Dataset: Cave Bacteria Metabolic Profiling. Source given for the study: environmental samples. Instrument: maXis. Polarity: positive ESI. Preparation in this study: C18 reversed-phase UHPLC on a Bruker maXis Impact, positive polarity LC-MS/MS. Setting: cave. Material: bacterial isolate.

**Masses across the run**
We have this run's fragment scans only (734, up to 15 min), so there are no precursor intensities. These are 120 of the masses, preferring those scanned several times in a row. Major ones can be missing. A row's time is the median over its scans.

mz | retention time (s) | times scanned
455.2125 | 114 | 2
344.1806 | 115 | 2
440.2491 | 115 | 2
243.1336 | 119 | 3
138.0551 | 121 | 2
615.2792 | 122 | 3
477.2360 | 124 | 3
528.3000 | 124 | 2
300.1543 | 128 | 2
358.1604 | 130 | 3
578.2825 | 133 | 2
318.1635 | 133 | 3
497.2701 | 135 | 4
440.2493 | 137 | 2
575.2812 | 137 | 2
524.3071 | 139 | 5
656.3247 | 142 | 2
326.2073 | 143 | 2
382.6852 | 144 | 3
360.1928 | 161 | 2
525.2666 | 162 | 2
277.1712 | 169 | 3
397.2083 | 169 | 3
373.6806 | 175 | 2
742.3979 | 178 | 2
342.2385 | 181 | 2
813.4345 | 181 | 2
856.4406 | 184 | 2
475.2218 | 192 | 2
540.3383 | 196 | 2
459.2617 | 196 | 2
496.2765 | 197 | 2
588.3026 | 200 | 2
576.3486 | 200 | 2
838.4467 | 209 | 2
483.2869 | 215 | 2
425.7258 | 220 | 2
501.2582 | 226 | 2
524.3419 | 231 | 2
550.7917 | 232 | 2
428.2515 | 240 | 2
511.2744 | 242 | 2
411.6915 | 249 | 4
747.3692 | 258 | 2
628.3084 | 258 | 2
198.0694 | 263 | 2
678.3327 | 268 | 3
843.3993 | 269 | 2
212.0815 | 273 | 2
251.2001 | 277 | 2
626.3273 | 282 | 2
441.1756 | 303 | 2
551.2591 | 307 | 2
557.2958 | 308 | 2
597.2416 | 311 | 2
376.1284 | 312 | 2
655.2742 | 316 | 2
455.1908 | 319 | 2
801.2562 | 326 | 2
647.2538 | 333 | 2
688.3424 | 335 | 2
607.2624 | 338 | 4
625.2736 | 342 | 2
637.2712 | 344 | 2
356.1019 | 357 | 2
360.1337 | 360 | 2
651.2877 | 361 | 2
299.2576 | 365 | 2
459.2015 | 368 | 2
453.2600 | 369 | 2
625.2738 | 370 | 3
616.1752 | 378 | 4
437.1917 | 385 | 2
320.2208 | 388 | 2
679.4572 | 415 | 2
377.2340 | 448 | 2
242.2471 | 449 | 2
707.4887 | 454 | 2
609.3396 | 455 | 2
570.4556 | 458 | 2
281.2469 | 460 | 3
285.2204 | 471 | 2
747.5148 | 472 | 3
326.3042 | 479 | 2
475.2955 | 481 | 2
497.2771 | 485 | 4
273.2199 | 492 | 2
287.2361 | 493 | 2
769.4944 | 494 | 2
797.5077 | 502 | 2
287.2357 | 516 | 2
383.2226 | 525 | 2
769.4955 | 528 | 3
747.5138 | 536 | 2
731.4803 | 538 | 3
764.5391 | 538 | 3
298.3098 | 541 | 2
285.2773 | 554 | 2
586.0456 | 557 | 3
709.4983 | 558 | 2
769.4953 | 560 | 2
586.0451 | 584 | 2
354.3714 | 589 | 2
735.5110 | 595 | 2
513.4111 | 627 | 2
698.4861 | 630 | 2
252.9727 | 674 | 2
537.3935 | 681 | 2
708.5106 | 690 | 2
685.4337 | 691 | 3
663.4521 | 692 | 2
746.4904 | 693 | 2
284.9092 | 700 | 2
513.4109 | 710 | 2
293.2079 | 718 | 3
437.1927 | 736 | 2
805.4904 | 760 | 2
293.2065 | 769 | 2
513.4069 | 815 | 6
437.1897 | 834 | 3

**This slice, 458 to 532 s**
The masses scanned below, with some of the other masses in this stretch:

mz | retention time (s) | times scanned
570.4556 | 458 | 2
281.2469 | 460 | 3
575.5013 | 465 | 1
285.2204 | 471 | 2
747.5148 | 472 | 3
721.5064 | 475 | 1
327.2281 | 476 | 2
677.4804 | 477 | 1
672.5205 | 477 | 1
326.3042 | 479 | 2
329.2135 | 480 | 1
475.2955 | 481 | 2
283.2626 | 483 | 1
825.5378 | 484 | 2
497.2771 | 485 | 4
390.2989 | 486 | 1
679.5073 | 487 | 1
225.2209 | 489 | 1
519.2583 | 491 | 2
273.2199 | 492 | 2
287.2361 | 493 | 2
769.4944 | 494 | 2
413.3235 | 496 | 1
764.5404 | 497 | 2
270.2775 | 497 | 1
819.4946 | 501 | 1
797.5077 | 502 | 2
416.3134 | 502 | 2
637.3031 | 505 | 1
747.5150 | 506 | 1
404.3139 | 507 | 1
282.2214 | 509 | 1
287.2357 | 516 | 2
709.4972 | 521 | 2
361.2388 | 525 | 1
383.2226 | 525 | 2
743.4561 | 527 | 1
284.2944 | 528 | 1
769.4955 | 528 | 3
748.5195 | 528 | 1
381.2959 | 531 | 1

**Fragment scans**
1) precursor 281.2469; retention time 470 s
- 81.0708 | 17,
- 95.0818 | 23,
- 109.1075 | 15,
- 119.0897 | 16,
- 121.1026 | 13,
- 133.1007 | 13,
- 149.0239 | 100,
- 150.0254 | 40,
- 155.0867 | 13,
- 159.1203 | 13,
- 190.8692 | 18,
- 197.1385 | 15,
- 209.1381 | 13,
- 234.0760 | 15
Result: Tentative composition C18H33O2+. This scan alone may not settle the call. Much of the strong signal is not assigned to this ion.

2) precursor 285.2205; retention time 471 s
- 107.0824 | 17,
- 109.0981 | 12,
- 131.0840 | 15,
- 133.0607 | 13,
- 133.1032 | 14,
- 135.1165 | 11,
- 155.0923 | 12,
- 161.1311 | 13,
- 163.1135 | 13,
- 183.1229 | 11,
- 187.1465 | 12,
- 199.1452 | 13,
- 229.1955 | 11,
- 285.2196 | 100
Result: Tentative composition C20H29O+.

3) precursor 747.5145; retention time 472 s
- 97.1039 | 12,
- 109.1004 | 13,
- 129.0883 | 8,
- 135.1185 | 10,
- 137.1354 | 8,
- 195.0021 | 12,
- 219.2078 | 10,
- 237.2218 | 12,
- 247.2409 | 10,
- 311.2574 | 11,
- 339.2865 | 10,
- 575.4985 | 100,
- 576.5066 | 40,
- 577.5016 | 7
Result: Tentative composition C40H76O10P+.
Peak formulas, by exact mass:
  109.1004 = C8H13+
  135.1185 = C10H15+
  237.2218 = C16H29O+
  247.2409 = C18H31+
  311.2574 = C19H35O3+
  339.2865 = C21H39O3+

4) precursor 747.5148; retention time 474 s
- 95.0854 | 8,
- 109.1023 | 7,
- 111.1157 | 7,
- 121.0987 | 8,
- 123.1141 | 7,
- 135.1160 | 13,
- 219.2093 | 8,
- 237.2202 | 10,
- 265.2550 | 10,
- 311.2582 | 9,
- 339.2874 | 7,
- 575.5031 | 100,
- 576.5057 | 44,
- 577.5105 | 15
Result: Likely formula C40H75O10P ([M+H]+, ion C40H76O10P+). Estimated probability 0.98.
Peak formulas, by exact mass:
  95.0854 = C7H11+
  109.1023 = C8H13+
  111.1157 = C8H15+
  135.1160 = C10H15+
  219.2093 = C16H27+
  237.2202 = C16H29O+
  265.2550 = C18H33O+
  311.2582 = C19H35O3+
  339.2874 = C21H39O3+
  575.5031 = C37H67O4+

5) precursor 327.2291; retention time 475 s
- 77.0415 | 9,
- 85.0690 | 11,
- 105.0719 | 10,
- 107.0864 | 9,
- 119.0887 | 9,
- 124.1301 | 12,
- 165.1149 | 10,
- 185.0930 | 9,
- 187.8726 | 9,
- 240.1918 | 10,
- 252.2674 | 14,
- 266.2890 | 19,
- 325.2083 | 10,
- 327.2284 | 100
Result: The ion is C20H32NaO2+. Another ion of the same compound would help confirm this.

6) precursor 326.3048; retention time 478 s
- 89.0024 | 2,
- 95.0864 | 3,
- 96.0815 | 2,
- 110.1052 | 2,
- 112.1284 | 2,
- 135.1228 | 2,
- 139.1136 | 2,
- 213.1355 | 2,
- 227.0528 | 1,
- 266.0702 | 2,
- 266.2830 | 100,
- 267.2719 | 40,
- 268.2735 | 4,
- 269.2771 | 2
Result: Tentative composition C20H40NO2+. This scan alone may not settle the call. Estimated probability 0.84.
Peak formulas, by exact mass:
  266.2830 = C18H36N+

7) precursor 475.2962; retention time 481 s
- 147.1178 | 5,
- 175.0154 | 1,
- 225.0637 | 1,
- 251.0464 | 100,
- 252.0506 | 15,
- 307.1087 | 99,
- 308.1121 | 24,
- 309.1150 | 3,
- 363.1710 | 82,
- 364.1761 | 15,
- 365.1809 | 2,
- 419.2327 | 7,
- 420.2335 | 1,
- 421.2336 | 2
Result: Likely formula C28H43O4P ([M+H]+, ion C28H44O4P+). Estimated probability 0.90.
Peak formulas, by exact mass:
  147.1178 = C11H15+
  307.1087 = C16H20O4P+
  363.1710 = C20H28O4P+
  419.2327 = C24H36O4P+

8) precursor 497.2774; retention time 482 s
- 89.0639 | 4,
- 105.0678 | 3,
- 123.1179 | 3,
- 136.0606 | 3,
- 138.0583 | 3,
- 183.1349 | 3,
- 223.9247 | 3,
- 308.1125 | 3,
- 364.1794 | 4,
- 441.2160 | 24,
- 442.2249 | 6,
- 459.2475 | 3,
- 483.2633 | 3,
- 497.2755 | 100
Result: Comes out with scan 7, and together they fit one molecule, C28H43O4P, as [M+H]+ there and [M+Na]+ here. The ion is then C28H43NaO4P+.
Peak formulas, by exact mass:
  123.1179 = C9H15+
  441.2160 = C24H35NaO4P+
  483.2633 = C27H41NaO4P+
  497.2755 = C28H43NaO4P+ precursor

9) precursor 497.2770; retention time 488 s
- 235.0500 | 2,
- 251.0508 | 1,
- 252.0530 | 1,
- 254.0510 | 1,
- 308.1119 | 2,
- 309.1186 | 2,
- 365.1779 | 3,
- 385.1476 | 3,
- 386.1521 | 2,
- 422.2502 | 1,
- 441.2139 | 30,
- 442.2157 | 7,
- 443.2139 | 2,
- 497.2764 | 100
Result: Comes out with scan 7, and together they fit one molecule, C28H43O4P, as [M+H]+ there and [M+Na]+ here. Tentatively bis(2,4-ditert-butylphenyl) hydrogen phosphate, CC(C)(C)c1ccc(OP(=O)(O)Oc2ccc(C(C)(C)C)cc2C(C)(C)C)c(C(C)(C)C)c1 (C28H43O4P, [M+Na]+). Another ion of the same compound would help confirm this. Estimated probability 0.54.
Peak formulas, by exact mass:
  441.2139 = C24H35NaO4P+
  497.2764 = C28H43NaO4P+ precursor

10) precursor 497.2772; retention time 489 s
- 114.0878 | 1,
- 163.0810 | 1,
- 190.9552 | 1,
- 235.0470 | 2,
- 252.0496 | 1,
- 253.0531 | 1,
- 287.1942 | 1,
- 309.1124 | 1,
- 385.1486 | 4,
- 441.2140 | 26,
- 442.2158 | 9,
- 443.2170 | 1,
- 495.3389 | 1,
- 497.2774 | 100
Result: Comes out with scan 7, and the two masses fit one molecule, C28H43O4P, as [M+H]+ there and [M+Na]+ here. Tentatively bis(2,4-ditert-butylphenyl) hydrogen phosphate, CC(C)(C)c1ccc(OP(=O)(O)Oc2ccc(C(C)(C)C)cc2C(C)(C)C)c(C(C)(C)C)c1 (C28H43O4P, [M+Na]+). Estimated probability 0.54. Likely class: Organic phosphoric acids and derivatives. Another ion of the same compound would help confirm this.
Peak formulas, by exact mass:
  235.0470 = C10H13NaO3P+
  441.2140 = C24H35NaO4P+
  497.2774 = C28H43NaO4P+ precursor

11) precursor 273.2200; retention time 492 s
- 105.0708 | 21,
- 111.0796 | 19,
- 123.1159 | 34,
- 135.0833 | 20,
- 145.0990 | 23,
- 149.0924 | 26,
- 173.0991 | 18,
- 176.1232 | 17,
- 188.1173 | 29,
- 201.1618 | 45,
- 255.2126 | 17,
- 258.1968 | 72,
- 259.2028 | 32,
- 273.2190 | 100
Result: The ion is C19H29O+. Estimated probability 0.99.
Peak formulas, by exact mass:
  105.0708 = C8H9+
  111.0796 = C7H11O+
  123.1159 = C9H15+
  201.1618 = C15H21+
  255.2126 = C19H27+
  273.2190 = C19H29O+ precursor

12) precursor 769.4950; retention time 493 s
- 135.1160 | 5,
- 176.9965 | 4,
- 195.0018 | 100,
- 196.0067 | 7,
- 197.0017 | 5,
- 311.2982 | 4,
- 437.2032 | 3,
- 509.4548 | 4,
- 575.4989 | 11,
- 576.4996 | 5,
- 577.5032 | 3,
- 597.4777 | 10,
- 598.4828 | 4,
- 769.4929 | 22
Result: Tentative composition C40H75NaO10P+.

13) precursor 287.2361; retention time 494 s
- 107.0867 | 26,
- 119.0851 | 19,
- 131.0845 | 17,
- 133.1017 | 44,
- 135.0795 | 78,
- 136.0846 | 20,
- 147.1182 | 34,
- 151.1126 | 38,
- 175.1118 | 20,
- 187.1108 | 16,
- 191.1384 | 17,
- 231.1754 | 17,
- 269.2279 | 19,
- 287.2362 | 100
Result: Likely formula C20H30O ([M+H]+, ion C20H31O+). Estimated probability 0.83.
Peak formulas, by exact mass:
  107.0867 = C8H11+
  119.0851 = C9H11+
  131.0845 = C10H11+
  133.1017 = C10H13+
  135.0795 = C9H11O+
  147.1182 = C11H15+
  151.1126 = C10H15O+
  175.1118 = C12H15O+
  187.1108 = C13H15O+
  231.1754 = C16H23O+
  269.2279 = C20H29+
  287.2362 = C20H31O+ precursor

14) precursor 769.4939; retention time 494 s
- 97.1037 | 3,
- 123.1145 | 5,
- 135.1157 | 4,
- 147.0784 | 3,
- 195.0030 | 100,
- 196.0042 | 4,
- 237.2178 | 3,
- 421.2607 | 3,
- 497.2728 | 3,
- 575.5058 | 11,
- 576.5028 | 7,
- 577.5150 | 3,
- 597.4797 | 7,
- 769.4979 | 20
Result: Tentative composition C40H75NaO10P+.
Peak formulas, by exact mass:
  195.0030 = C3H9NaO6P+
  769.4979 = C40H75NaO10P+ precursor

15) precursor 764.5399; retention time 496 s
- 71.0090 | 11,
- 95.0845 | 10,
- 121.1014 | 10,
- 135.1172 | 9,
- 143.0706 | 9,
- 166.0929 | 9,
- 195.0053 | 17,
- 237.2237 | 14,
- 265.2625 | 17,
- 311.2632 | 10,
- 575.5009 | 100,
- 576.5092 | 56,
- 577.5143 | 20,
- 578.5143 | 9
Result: Tentative composition C40H79NO10P+. Estimated probability 0.89.
Peak formulas, by exact mass:
  95.0845 = C7H11+
  121.1014 = C9H13+
  135.1172 = C10H15+
  143.0706 = C7H11O3+
  195.0053 = C5H8O6P+
  237.2237 = C16H29O+
  576.5092 = C33H71NO4P+

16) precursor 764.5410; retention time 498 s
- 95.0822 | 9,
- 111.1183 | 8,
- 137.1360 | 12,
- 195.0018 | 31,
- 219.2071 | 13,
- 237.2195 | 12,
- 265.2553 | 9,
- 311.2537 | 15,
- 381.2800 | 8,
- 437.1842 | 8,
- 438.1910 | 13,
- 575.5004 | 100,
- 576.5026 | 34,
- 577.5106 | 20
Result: The ion is C40H79NO10P+. Estimated probability 0.93.
Peak formulas, by exact mass:
  111.1183 = C8H15+
  237.2195 = C16H29O+
  265.2553 = C18H33O+
  438.1910 = C18H33NO9P+

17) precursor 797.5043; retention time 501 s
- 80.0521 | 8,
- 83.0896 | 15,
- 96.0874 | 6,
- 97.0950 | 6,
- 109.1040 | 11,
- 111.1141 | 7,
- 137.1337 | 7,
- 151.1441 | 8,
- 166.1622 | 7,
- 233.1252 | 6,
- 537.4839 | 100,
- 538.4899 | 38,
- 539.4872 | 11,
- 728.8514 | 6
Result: By mass alone: 137.1337 C10H17+.

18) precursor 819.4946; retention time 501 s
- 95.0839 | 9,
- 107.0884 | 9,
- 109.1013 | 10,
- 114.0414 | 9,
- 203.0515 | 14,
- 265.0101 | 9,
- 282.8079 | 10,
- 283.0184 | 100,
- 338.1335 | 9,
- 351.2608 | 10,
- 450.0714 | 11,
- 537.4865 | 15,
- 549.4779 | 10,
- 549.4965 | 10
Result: Tentatively the lipid PI 31:0 (C40H77O13P, [M+Na]+). Estimated probability 0.57.
Peak formulas, by exact mass:
  109.1013 = C8H13+

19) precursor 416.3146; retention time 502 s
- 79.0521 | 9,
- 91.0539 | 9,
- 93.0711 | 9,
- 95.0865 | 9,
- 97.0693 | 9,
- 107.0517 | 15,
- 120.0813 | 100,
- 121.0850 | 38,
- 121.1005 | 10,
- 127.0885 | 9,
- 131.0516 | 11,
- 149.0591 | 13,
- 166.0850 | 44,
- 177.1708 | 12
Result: Likely formula C26H41NO3 ([M+H]+, ion C26H42NO3+). Estimated probability 0.83. Likely class: Carboxylic acids and derivatives.
Peak formulas, by exact mass:
  91.0539 = C7H7+
  93.0711 = C7H9+
  95.0865 = C7H11+
  120.0813 = C8H10N+
  121.1005 = C9H13+
  149.0591 = C9H9O2+
  166.0850 = C9H12NO2+

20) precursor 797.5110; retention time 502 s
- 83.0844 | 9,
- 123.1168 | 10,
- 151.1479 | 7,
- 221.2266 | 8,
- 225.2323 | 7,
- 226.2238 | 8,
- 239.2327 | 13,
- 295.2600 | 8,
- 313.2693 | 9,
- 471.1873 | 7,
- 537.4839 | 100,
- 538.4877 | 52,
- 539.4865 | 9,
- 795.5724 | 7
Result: Elutes with scan 18, and the two masses fit one molecule, C40H77O13P, as [M+Na]+ there and [M+H]+ here. Tentatively the lipid PI 31:0 (C40H77O13P, [M+H]+). Estimated probability 0.57.
Peak formulas, by exact mass:
  83.0844 = C6H11+
  123.1168 = C9H15+
  151.1479 = C11H19+
  221.2266 = C16H29+
  295.2600 = C19H35O2+

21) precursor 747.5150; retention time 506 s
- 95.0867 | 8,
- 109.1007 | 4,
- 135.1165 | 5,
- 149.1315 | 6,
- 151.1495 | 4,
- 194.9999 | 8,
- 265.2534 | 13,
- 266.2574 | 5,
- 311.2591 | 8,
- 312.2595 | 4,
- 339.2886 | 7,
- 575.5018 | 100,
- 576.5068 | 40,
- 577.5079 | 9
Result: Likely formula C40H75O10P ([M+H]+, ion C40H76O10P+). Estimated probability 0.87. Likely class: Glycerophospholipids.
Peak formulas, by exact mass:
  95.0867 = C7H11+
  109.1007 = C8H13+
  135.1165 = C10H15+
  149.1315 = C11H17+
  151.1495 = C11H19+
  265.2534 = C18H33O+
  311.2591 = C19H35O3+
  339.2886 = C21H39O3+

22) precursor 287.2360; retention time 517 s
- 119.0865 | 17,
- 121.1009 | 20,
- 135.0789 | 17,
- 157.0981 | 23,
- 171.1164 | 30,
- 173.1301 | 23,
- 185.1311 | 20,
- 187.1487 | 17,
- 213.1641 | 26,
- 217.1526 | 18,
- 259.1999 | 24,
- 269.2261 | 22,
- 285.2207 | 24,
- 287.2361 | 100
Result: The ion is C20H31O+. Estimated probability 1.00.
Peak formulas, by exact mass:
  119.0865 = C9H11+
  121.1009 = C9H13+
  135.0789 = C9H11O+
  171.1164 = C13H15+
  185.1311 = C14H17+
  187.1487 = C14H19+
  213.1641 = C16H21+
  269.2261 = C20H29+
  287.2361 = C20H31O+ precursor

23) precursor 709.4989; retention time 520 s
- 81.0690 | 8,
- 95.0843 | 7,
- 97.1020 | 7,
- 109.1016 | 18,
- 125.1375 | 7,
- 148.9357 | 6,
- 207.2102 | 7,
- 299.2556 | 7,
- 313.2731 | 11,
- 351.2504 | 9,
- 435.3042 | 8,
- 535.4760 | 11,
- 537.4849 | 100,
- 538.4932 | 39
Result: Likely formula C37H73O10P ([M+H]+, ion C37H74O10P+). Estimated probability 0.74.
Peak formulas, by exact mass:
  81.0690 = C6H9+
  95.0843 = C7H11+
  97.1020 = C7H13+
  109.1016 = C8H13+
  207.2102 = C15H27+
  299.2556 = C18H35O3+
  313.2731 = C19H37O3+
  351.2504 = C21H35O4+
  535.4760 = C34H63O4+

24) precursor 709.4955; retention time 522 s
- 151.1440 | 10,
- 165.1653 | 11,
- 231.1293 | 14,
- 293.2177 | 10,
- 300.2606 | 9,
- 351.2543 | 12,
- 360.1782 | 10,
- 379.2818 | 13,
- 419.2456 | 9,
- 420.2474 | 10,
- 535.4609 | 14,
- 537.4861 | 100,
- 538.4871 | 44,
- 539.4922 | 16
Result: Tentative composition C37H74O10P+. Estimated probability 0.57.
Peak formulas, by exact mass:
  165.1653 = C12H21+
  351.2543 = C21H35O4+
  379.2818 = C23H39O4+
  419.2456 = C17H40O9P+

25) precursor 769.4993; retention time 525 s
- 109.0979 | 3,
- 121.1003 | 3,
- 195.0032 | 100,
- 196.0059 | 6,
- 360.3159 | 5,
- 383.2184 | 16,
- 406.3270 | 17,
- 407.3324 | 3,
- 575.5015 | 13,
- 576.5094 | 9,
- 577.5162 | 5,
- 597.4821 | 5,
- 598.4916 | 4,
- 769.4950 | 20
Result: Likely formula C40H75O10P ([M+Na]+, ion C40H75NaO10P+). Estimated probability 0.83.

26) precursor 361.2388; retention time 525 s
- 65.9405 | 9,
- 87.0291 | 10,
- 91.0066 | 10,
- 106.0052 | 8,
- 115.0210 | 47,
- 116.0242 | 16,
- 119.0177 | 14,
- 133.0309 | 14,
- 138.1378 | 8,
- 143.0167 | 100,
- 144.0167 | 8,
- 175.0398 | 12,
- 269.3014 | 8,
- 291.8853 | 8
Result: Unassigned.

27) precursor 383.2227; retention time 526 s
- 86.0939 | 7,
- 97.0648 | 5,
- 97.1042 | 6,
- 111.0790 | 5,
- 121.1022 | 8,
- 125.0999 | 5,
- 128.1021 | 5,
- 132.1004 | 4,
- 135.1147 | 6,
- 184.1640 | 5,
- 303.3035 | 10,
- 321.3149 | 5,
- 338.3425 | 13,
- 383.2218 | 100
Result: By mass alone: 121.1022 C9H13+.

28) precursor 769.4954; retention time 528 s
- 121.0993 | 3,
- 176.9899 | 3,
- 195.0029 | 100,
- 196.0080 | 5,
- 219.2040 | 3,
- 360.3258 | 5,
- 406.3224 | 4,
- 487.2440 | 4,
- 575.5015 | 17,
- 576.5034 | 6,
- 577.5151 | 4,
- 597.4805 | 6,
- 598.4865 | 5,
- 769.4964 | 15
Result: Tentative composition C40H75NaO10P+.
Peak formulas, by exact mass:
  195.0029 = C3H9NaO6P+
  769.4964 = C40H75NaO10P+ precursor

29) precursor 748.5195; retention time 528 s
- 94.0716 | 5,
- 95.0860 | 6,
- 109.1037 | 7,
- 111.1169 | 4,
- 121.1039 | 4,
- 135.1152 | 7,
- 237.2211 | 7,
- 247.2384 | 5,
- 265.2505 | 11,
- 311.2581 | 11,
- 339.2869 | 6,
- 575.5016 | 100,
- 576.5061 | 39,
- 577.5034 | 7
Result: Candidate ion formulas, none certain: C39H74NO12+, score 0.25.

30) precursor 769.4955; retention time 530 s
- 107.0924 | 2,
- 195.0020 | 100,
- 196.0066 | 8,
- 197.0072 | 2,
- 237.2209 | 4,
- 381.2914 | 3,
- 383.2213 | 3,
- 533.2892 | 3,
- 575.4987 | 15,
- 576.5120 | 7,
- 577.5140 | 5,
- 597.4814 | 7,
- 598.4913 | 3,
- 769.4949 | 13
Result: Tentative composition C40H75NaO10P+.
Peak formulas, by exact mass:
  195.0020 = C3H9NaO6P+
  769.4949 = C40H75NaO10P+ precursor

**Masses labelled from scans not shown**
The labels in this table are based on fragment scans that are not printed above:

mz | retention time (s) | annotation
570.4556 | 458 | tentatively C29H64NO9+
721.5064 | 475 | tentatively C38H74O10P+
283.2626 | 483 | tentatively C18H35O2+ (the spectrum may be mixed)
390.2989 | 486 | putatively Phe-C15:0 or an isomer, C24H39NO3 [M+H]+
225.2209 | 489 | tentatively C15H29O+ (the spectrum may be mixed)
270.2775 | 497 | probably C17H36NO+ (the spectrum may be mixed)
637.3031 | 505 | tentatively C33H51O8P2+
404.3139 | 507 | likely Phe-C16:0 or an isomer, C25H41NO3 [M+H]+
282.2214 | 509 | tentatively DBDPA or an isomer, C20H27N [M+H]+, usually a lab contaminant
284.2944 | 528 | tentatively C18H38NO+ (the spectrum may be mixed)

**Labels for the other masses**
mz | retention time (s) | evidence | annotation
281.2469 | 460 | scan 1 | tentatively C18H33O2+ (the spectrum may be mixed)
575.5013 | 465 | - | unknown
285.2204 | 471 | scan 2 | tentatively C20H29O+
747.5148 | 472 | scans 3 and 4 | probably C40H75O10P [M+H]+
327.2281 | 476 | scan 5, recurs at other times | probably C20H32NaO2+ (perhaps background, or a peak's tail)
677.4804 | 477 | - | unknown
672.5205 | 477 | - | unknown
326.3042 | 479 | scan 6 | tentatively C20H40NO2+
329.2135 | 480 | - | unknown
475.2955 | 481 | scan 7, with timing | probably [M+H]+ of the molecule that gives 497.2771 (C28H43O4P), usually a lab contaminant
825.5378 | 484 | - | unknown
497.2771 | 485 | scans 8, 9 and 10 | tentatively bis(2,4-ditert-butylphenyl) hydrogen phosphate, C28H43O4P [M+Na]+, usually a lab contaminant
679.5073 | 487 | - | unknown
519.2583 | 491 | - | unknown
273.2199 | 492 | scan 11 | C19H29O+
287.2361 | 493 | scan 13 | probably C20H30O [M+H]+
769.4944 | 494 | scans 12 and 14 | tentatively C40H75NaO10P+
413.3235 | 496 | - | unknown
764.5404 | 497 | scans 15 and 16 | tentatively C40H79NO10P+
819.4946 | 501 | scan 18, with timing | probably [M+Na]+ of the molecule that gives 797.5077 (tentatively PI 31:0)
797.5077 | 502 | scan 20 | tentatively PI 31:0, C40H77O13P [M+H]+
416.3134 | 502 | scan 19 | probably C26H41NO3 [M+H]+
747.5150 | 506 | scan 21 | probably C40H75O10P [M+H]+
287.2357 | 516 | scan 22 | C20H31O+
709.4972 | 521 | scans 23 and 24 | probably C37H73O10P [M+H]+
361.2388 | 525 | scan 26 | unknown
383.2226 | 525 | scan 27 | unknown
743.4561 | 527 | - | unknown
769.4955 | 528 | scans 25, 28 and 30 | probably C40H75O10P [M+Na]+
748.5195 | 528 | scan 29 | unknown
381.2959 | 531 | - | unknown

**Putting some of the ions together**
- At 485 s, 2 masses probably come from one molecule, tentatively bis(2,4-ditert-butylphenyl) hydrogen phosphate (C28H43O4P), usually a lab contaminant: 497.2771 [M+Na]+ and 475.2955 [M+H]+.
- At 502 s, 2 masses probably come from one molecule, tentatively PI 31:0 (C40H77O13P): 797.5077 [M+H]+ and 819.4946 [M+Na]+.